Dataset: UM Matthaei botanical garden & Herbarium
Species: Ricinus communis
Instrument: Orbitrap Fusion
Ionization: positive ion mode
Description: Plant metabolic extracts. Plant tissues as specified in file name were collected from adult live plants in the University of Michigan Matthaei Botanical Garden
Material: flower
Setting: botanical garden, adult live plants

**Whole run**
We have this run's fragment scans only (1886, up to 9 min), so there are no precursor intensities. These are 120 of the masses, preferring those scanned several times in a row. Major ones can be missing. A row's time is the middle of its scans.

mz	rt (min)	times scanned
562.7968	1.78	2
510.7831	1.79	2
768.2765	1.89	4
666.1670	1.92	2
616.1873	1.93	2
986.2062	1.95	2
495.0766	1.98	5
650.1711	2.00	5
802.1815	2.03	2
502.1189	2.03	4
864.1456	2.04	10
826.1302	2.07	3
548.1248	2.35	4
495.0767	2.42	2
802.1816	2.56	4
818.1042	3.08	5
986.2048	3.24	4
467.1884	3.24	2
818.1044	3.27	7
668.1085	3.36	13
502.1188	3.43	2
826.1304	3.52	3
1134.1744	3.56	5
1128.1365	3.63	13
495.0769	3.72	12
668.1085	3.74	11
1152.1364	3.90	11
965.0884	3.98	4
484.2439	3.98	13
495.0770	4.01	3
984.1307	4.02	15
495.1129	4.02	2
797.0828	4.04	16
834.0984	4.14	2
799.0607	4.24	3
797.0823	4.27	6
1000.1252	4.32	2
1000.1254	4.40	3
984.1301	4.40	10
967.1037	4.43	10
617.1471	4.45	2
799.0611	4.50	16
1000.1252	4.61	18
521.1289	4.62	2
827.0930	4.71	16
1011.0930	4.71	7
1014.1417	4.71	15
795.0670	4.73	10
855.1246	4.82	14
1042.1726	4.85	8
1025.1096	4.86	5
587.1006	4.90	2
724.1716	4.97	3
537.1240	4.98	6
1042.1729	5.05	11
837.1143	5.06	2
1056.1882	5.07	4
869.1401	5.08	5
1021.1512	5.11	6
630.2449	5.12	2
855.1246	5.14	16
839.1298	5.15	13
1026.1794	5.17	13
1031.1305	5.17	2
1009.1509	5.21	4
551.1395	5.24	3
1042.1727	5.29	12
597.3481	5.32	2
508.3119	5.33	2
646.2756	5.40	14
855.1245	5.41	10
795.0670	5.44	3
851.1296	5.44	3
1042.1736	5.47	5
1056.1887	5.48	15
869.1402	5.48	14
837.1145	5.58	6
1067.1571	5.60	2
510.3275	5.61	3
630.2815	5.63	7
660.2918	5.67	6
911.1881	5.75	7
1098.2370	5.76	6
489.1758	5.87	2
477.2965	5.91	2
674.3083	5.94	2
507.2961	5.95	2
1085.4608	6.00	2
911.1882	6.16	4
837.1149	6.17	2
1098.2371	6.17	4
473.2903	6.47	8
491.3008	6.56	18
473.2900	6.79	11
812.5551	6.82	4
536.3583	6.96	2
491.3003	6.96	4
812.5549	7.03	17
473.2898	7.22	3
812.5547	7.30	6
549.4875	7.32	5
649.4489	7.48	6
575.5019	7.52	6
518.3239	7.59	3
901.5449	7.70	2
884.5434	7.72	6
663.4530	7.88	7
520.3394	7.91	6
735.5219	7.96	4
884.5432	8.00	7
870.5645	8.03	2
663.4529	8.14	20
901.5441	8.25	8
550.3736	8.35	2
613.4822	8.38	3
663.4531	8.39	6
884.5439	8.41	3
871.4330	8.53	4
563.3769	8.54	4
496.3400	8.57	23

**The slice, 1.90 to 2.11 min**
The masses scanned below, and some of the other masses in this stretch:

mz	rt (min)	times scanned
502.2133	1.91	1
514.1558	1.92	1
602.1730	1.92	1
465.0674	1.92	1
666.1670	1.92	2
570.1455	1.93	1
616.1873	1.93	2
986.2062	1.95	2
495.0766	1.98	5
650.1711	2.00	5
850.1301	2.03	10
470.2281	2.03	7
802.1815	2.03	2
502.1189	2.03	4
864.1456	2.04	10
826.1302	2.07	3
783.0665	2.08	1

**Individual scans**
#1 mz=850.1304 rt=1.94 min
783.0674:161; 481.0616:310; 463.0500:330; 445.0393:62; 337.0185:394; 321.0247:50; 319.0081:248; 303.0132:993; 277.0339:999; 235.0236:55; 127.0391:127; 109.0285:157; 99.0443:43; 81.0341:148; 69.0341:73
Tentative composition C35H32NO24+. (p = 0.73). Likely class: Tannins.
Peak formulas, by exact mass:
- m/z 69.0341 C4H5O+
- m/z 81.0341 C5H5O+
- m/z 99.0443 C5H7O2+
- m/z 109.0285 C6H5O2+
- m/z 235.0236 C11H7O6+
- m/z 277.0339 C13H9O7+
- m/z 321.0247 C14H9O9+
- m/z 337.0185 C14H9O10+
- m/z 445.0393 C20H13O12+
- m/z 463.0500 C20H15O13+
- m/z 481.0616 C20H17O14+
- m/z 783.0674 C34H23O22+

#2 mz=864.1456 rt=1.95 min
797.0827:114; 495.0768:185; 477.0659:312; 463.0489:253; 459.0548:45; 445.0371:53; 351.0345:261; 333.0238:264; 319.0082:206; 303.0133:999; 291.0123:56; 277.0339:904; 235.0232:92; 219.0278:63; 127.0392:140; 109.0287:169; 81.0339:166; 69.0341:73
Ion C36H34NO24+, likely [M+NH4]+ of C36H30O24; structure open. (p = 0.89). Likely class: Tannins.
Peak formulas, by exact mass:
- m/z 69.0341 C4H5O+
- m/z 81.0339 C5H5O+
- m/z 109.0287 C6H5O2+
- m/z 219.0278 C11H7O5+
- m/z 235.0232 C11H7O6+
- m/z 277.0339 C13H9O7+
- m/z 291.0123 C13H7O8+
- m/z 333.0238 C15H9O9+
- m/z 351.0345 C15H11O10+
- m/z 459.0548 C21H15O12+
- m/z 463.0489 C20H15O13+
- m/z 477.0659 C21H17O13+
- m/z 495.0768 C21H19O14+
- m/z 797.0827 C35H25O22+

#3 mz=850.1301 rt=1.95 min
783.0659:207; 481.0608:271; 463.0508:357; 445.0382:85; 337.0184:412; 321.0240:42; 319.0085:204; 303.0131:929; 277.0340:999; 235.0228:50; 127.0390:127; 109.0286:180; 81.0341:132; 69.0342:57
Tentative composition C35H32NO24+. (p = 0.73). Likely class: Tannins.
Peak formulas, by exact mass:
- m/z 69.0342 C4H5O+
- m/z 81.0341 C5H5O+
- m/z 109.0286 C6H5O2+
- m/z 235.0228 C11H7O6+
- m/z 277.0340 C13H9O7+
- m/z 321.0240 C14H9O9+
- m/z 337.0184 C14H9O10+
- m/z 445.0382 C20H13O12+
- m/z 463.0508 C20H15O13+
- m/z 481.0608 C20H17O14+
- m/z 783.0659 C34H23O22+

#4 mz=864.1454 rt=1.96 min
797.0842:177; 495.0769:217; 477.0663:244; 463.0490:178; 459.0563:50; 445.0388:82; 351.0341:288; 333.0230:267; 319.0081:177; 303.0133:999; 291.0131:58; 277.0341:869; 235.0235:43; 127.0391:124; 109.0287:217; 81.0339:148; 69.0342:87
Ion C36H34NO24+, likely [M+NH4]+ of C36H30O24; structure open. (p = 0.89). Likely class: Tannins.
Peak formulas, by exact mass:
- m/z 69.0342 C4H5O+
- m/z 81.0339 C5H5O+
- m/z 109.0287 C6H5O2+
- m/z 235.0235 C11H7O6+
- m/z 277.0341 C13H9O7+
- m/z 291.0131 C13H7O8+
- m/z 333.0230 C15H9O9+
- m/z 351.0341 C15H11O10+
- m/z 445.0388 C20H13O12+
- m/z 459.0563 C21H15O12+
- m/z 463.0490 C20H15O13+
- m/z 477.0663 C21H17O13+
- m/z 495.0769 C21H19O14+
- m/z 797.0842 C35H25O22+

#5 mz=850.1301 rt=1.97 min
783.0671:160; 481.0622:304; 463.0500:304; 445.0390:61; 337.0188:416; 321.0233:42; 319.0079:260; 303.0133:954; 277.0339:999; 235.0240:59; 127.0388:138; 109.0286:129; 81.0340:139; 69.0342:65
Tentative composition C35H32NO24+. (p = 0.73). Likely class: Tannins.
Peak formulas, by exact mass:
- m/z 69.0342 C4H5O+
- m/z 81.0340 C5H5O+
- m/z 109.0286 C6H5O2+
- m/z 235.0240 C11H7O6+
- m/z 277.0339 C13H9O7+
- m/z 321.0233 C14H9O9+
- m/z 337.0188 C14H9O10+
- m/z 445.0390 C20H13O12+
- m/z 463.0500 C20H15O13+
- m/z 481.0622 C20H17O14+
- m/z 783.0671 C34H23O22+

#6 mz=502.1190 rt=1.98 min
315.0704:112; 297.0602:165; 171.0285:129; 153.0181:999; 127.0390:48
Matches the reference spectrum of [3,4,5-trihydroxy-6-(3,4,5-trihydroxybenzoyl)oxyoxan-2-yl]methyl 3,4,5-trihydroxybenzoate. Formula C20H20O14, ion [M+NH4]+, structure O=C(OCC1OC(OC(=O)c2cc(O)c(O)c(O)c2)C(O)C(O)C1O)c1cc(O)c(O)c(O)c1. A positional isomer or stereoisomer could give the same spectrum. Compound class: Phenylpropanoids and polyketides / Tannins.
Peak formulas, by exact mass:
- m/z 153.0181 C7H5O4+
- m/z 171.0285 C7H7O5+
- m/z 297.0602 C13H13O8+
- m/z 315.0704 C13H15O9+

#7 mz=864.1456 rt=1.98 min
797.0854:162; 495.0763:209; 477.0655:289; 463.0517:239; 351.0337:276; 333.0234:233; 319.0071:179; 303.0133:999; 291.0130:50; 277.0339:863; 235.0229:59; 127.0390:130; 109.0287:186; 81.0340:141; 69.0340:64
Ion C36H34NO24+, likely [M+NH4]+ of C36H30O24; structure open. (p = 0.89). Likely class: Tannins.
Peak formulas, by exact mass:
- m/z 69.0340 C4H5O+
- m/z 81.0340 C5H5O+
- m/z 109.0287 C6H5O2+
- m/z 235.0229 C11H7O6+
- m/z 277.0339 C13H9O7+
- m/z 291.0130 C13H7O8+
- m/z 333.0234 C15H9O9+
- m/z 351.0337 C15H11O10+
- m/z 463.0517 C20H15O13+
- m/z 477.0655 C21H17O13+
- m/z 495.0763 C21H19O14+
- m/z 797.0854 C35H25O22+

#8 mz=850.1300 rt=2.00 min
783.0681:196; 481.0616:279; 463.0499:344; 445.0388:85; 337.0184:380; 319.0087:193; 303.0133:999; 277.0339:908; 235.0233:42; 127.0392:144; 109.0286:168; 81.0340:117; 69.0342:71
Tentative composition C35H32NO24+. (p = 0.73). Likely class: Tannins.
Peak formulas, by exact mass:
- m/z 69.0342 C4H5O+
- m/z 81.0340 C5H5O+
- m/z 109.0286 C6H5O2+
- m/z 235.0233 C11H7O6+
- m/z 277.0339 C13H9O7+
- m/z 337.0184 C14H9O10+
- m/z 445.0388 C20H13O12+
- m/z 463.0499 C20H15O13+
- m/z 481.0616 C20H17O14+
- m/z 783.0681 C34H23O22+

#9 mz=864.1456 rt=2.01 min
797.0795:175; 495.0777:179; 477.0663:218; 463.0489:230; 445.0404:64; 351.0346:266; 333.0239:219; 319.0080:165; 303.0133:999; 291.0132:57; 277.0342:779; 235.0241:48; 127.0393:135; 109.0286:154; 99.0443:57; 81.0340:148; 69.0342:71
Ion C36H34NO24+, likely [M+NH4]+ of C36H30O24; structure open. (p = 0.89). Likely class: Tannins.
Peak formulas, by exact mass:
- m/z 69.0342 C4H5O+
- m/z 81.0340 C5H5O+
- m/z 99.0443 C5H7O2+
- m/z 109.0286 C6H5O2+
- m/z 235.0241 C11H7O6+
- m/z 277.0342 C13H9O7+
- m/z 291.0132 C13H7O8+
- m/z 333.0239 C15H9O9+
- m/z 351.0346 C15H11O10+
- m/z 445.0404 C20H13O12+
- m/z 463.0489 C20H15O13+
- m/z 477.0663 C21H17O13+
- m/z 495.0777 C21H19O14+
- m/z 797.0795 C35H25O22+

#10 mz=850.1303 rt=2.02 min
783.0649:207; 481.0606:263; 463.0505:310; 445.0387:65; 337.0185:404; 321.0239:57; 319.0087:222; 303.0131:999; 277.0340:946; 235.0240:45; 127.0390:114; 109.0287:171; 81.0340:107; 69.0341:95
Tentative composition C35H32NO24+. (p = 0.73). Likely class: Tannins.
Peak formulas, by exact mass:
- m/z 69.0341 C4H5O+
- m/z 81.0340 C5H5O+
- m/z 109.0287 C6H5O2+
- m/z 235.0240 C11H7O6+
- m/z 277.0340 C13H9O7+
- m/z 321.0239 C14H9O9+
- m/z 337.0185 C14H9O10+
- m/z 445.0387 C20H13O12+
- m/z 463.0505 C20H15O13+
- m/z 481.0606 C20H17O14+
- m/z 783.0649 C34H23O22+

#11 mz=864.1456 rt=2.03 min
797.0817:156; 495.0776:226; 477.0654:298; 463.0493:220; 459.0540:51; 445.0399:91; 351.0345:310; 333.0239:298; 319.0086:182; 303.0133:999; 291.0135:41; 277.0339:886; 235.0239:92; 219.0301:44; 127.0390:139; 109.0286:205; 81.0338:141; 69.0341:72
Ion C36H34NO24+, likely [M+NH4]+ of C36H30O24; structure open. (p = 0.89). Likely class: Tannins.
Peak formulas, by exact mass:
- m/z 69.0341 C4H5O+
- m/z 81.0338 C5H5O+
- m/z 109.0286 C6H5O2+
- m/z 235.0239 C11H7O6+
- m/z 277.0339 C13H9O7+
- m/z 291.0135 C13H7O8+
- m/z 333.0239 C15H9O9+
- m/z 351.0345 C15H11O10+
- m/z 445.0399 C20H13O12+
- m/z 459.0540 C21H15O12+
- m/z 463.0493 C20H15O13+
- m/z 477.0654 C21H17O13+
- m/z 495.0776 C21H19O14+
- m/z 797.0817 C35H25O22+

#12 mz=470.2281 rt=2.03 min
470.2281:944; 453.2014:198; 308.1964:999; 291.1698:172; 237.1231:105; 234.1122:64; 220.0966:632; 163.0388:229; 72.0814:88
Composition C25H32N3O6+; not identified further. (p = 1.00).
Peak formulas, by exact mass:
- m/z 72.0814 C4H10N+
- m/z 163.0388 C9H7O3+
- m/z 220.0966 C12H14NO3+
- m/z 234.1122 C13H16NO3+
- m/z 237.1231 C12H17N2O3+
- m/z 291.1698 C16H23N2O3+
- m/z 308.1964 C16H26N3O3+
- m/z 453.2014 C25H29N2O6+
- m/z 470.2281 C25H32N3O6+ (precursor)

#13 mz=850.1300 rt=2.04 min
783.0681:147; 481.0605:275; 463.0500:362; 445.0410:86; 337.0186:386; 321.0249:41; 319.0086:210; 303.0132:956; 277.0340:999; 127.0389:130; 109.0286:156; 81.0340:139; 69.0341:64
Tentative composition C35H32NO24+. (p = 0.73). Likely class: Tannins.
Peak formulas, by exact mass:
- m/z 69.0341 C4H5O+
- m/z 81.0340 C5H5O+
- m/z 109.0286 C6H5O2+
- m/z 277.0340 C13H9O7+
- m/z 321.0249 C14H9O9+
- m/z 337.0186 C14H9O10+
- m/z 445.0410 C20H13O12+
- m/z 463.0500 C20H15O13+
- m/z 481.0605 C20H17O14+
- m/z 783.0681 C34H23O22+

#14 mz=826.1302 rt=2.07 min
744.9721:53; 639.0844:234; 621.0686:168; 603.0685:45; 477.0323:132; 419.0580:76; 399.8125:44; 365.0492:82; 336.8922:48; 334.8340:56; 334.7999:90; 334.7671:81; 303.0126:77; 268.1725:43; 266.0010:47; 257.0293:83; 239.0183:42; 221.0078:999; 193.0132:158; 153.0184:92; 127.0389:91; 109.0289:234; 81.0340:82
Ion C33H32NO24+, likely [M+NH4]+ of C33H28O24; structure open. (p = 0.95). Likely class: Tannins.
Peak formulas, by exact mass:
- m/z 81.0340 C5H5O+
- m/z 109.0289 C6H5O2+
- m/z 153.0184 C7H5O4+
- m/z 193.0132 C9H5O5+
- m/z 239.0183 C10H7O7+
- m/z 257.0293 C10H9O8+
- m/z 365.0492 C16H13O10+
- m/z 603.0685 C19H23O22+
- m/z 621.0686 C18H23NO23+•
- m/z 639.0844 C26H23O19+

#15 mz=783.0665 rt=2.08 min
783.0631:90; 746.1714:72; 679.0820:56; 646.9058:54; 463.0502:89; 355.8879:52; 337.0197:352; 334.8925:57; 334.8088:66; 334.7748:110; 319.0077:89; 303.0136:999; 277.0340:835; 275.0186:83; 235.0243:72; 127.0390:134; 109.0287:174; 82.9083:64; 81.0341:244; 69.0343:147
Ion C34H23O22+, likely [M+H]+ of C34H22O22; structure open. (p = 0.71). Likely class: Tannins.
Peak formulas, by exact mass:
- m/z 69.0343 C4H5O+
- m/z 81.0341 C5H5O+
- m/z 109.0287 C6H5O2+
- m/z 235.0243 C11H7O6+
- m/z 275.0186 C13H7O7+
- m/z 277.0340 C13H9O7+
- m/z 337.0197 C14H9O10+
- m/z 463.0502 C20H15O13+
- m/z 783.0631 C34H23O22+ (precursor)

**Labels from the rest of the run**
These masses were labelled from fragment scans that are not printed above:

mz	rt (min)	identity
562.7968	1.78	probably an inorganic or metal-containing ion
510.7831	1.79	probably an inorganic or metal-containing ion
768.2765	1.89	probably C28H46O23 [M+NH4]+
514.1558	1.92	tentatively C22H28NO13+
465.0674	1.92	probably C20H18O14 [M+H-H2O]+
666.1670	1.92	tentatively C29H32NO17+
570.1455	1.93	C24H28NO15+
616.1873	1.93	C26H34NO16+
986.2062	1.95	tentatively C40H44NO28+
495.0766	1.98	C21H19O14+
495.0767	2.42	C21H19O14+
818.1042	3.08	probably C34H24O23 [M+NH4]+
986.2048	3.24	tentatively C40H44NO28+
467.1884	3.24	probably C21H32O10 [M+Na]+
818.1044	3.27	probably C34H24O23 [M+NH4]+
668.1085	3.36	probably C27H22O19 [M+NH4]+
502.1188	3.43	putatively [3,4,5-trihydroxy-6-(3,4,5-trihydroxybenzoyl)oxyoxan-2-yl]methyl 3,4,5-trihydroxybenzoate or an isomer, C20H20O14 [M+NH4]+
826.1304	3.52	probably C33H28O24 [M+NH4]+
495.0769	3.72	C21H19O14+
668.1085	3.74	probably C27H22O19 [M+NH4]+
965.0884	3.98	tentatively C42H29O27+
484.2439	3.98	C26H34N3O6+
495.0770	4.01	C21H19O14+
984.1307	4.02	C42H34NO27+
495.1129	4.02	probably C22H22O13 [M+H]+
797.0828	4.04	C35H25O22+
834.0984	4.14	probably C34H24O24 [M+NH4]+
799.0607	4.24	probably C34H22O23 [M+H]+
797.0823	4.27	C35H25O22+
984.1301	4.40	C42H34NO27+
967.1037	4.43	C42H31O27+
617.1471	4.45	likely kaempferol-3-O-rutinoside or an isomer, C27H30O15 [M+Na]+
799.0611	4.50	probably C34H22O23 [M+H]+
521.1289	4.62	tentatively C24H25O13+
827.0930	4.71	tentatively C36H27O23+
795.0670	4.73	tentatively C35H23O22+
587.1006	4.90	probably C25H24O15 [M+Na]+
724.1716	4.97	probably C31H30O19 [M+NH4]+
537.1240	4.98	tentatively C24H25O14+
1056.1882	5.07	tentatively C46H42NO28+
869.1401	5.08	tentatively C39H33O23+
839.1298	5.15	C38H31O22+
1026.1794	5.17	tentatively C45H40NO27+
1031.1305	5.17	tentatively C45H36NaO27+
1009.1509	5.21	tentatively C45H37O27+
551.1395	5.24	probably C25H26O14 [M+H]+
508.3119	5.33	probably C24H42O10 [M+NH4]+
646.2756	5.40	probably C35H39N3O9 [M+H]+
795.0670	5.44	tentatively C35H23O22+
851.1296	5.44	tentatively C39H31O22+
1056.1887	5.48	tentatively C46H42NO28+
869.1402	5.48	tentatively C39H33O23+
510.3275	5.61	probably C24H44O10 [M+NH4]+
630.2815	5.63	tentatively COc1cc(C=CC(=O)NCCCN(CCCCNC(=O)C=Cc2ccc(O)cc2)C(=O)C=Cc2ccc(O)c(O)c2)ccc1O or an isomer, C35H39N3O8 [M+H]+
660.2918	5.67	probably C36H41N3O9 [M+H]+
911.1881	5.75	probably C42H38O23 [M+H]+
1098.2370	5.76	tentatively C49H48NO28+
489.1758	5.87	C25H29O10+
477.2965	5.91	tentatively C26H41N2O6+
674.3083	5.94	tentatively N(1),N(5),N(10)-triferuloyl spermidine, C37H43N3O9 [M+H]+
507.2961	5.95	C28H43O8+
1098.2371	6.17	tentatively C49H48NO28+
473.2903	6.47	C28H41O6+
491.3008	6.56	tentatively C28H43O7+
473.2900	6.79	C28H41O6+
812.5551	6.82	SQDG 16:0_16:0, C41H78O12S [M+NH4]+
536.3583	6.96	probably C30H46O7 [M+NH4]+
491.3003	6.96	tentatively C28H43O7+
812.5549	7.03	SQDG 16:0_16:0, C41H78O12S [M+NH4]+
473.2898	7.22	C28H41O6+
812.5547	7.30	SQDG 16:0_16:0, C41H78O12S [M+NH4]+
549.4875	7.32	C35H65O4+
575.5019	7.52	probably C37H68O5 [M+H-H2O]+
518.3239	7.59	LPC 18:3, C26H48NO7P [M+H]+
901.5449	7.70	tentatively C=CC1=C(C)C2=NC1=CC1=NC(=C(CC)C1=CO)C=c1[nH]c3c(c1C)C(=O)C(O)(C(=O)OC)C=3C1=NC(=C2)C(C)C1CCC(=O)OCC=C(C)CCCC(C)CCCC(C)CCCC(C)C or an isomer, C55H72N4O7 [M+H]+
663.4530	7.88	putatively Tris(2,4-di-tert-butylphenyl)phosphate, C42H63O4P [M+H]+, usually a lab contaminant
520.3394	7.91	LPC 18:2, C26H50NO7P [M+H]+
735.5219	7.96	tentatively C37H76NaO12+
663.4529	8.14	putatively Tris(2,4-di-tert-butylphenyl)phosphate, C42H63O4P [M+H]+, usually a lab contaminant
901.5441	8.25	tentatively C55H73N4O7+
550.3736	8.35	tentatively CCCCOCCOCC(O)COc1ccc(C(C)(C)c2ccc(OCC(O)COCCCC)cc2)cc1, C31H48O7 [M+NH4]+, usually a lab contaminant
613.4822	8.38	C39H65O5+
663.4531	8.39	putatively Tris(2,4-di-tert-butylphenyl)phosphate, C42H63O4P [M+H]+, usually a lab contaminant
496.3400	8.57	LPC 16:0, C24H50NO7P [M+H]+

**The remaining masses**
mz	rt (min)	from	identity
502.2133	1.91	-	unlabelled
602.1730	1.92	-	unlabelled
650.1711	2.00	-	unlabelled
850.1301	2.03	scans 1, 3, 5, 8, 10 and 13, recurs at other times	tentatively C35H32NO24+ (perhaps background, or a peak's tail)
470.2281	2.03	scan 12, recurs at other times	C25H32N3O6+ (perhaps background, or a peak's tail)
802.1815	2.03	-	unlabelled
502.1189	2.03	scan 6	putatively [3,4,5-trihydroxy-6-(3,4,5-trihydroxybenzoyl)oxyoxan-2-yl]methyl 3,4,5-trihydroxybenzoate or an isomer, C20H20O14 [M+NH4]+
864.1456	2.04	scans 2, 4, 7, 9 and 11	probably C36H30O24 [M+NH4]+
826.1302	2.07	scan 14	probably C33H28O24 [M+NH4]+
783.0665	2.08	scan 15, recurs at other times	probably C34H22O22 [M+H]+ (perhaps background, or a peak's tail)
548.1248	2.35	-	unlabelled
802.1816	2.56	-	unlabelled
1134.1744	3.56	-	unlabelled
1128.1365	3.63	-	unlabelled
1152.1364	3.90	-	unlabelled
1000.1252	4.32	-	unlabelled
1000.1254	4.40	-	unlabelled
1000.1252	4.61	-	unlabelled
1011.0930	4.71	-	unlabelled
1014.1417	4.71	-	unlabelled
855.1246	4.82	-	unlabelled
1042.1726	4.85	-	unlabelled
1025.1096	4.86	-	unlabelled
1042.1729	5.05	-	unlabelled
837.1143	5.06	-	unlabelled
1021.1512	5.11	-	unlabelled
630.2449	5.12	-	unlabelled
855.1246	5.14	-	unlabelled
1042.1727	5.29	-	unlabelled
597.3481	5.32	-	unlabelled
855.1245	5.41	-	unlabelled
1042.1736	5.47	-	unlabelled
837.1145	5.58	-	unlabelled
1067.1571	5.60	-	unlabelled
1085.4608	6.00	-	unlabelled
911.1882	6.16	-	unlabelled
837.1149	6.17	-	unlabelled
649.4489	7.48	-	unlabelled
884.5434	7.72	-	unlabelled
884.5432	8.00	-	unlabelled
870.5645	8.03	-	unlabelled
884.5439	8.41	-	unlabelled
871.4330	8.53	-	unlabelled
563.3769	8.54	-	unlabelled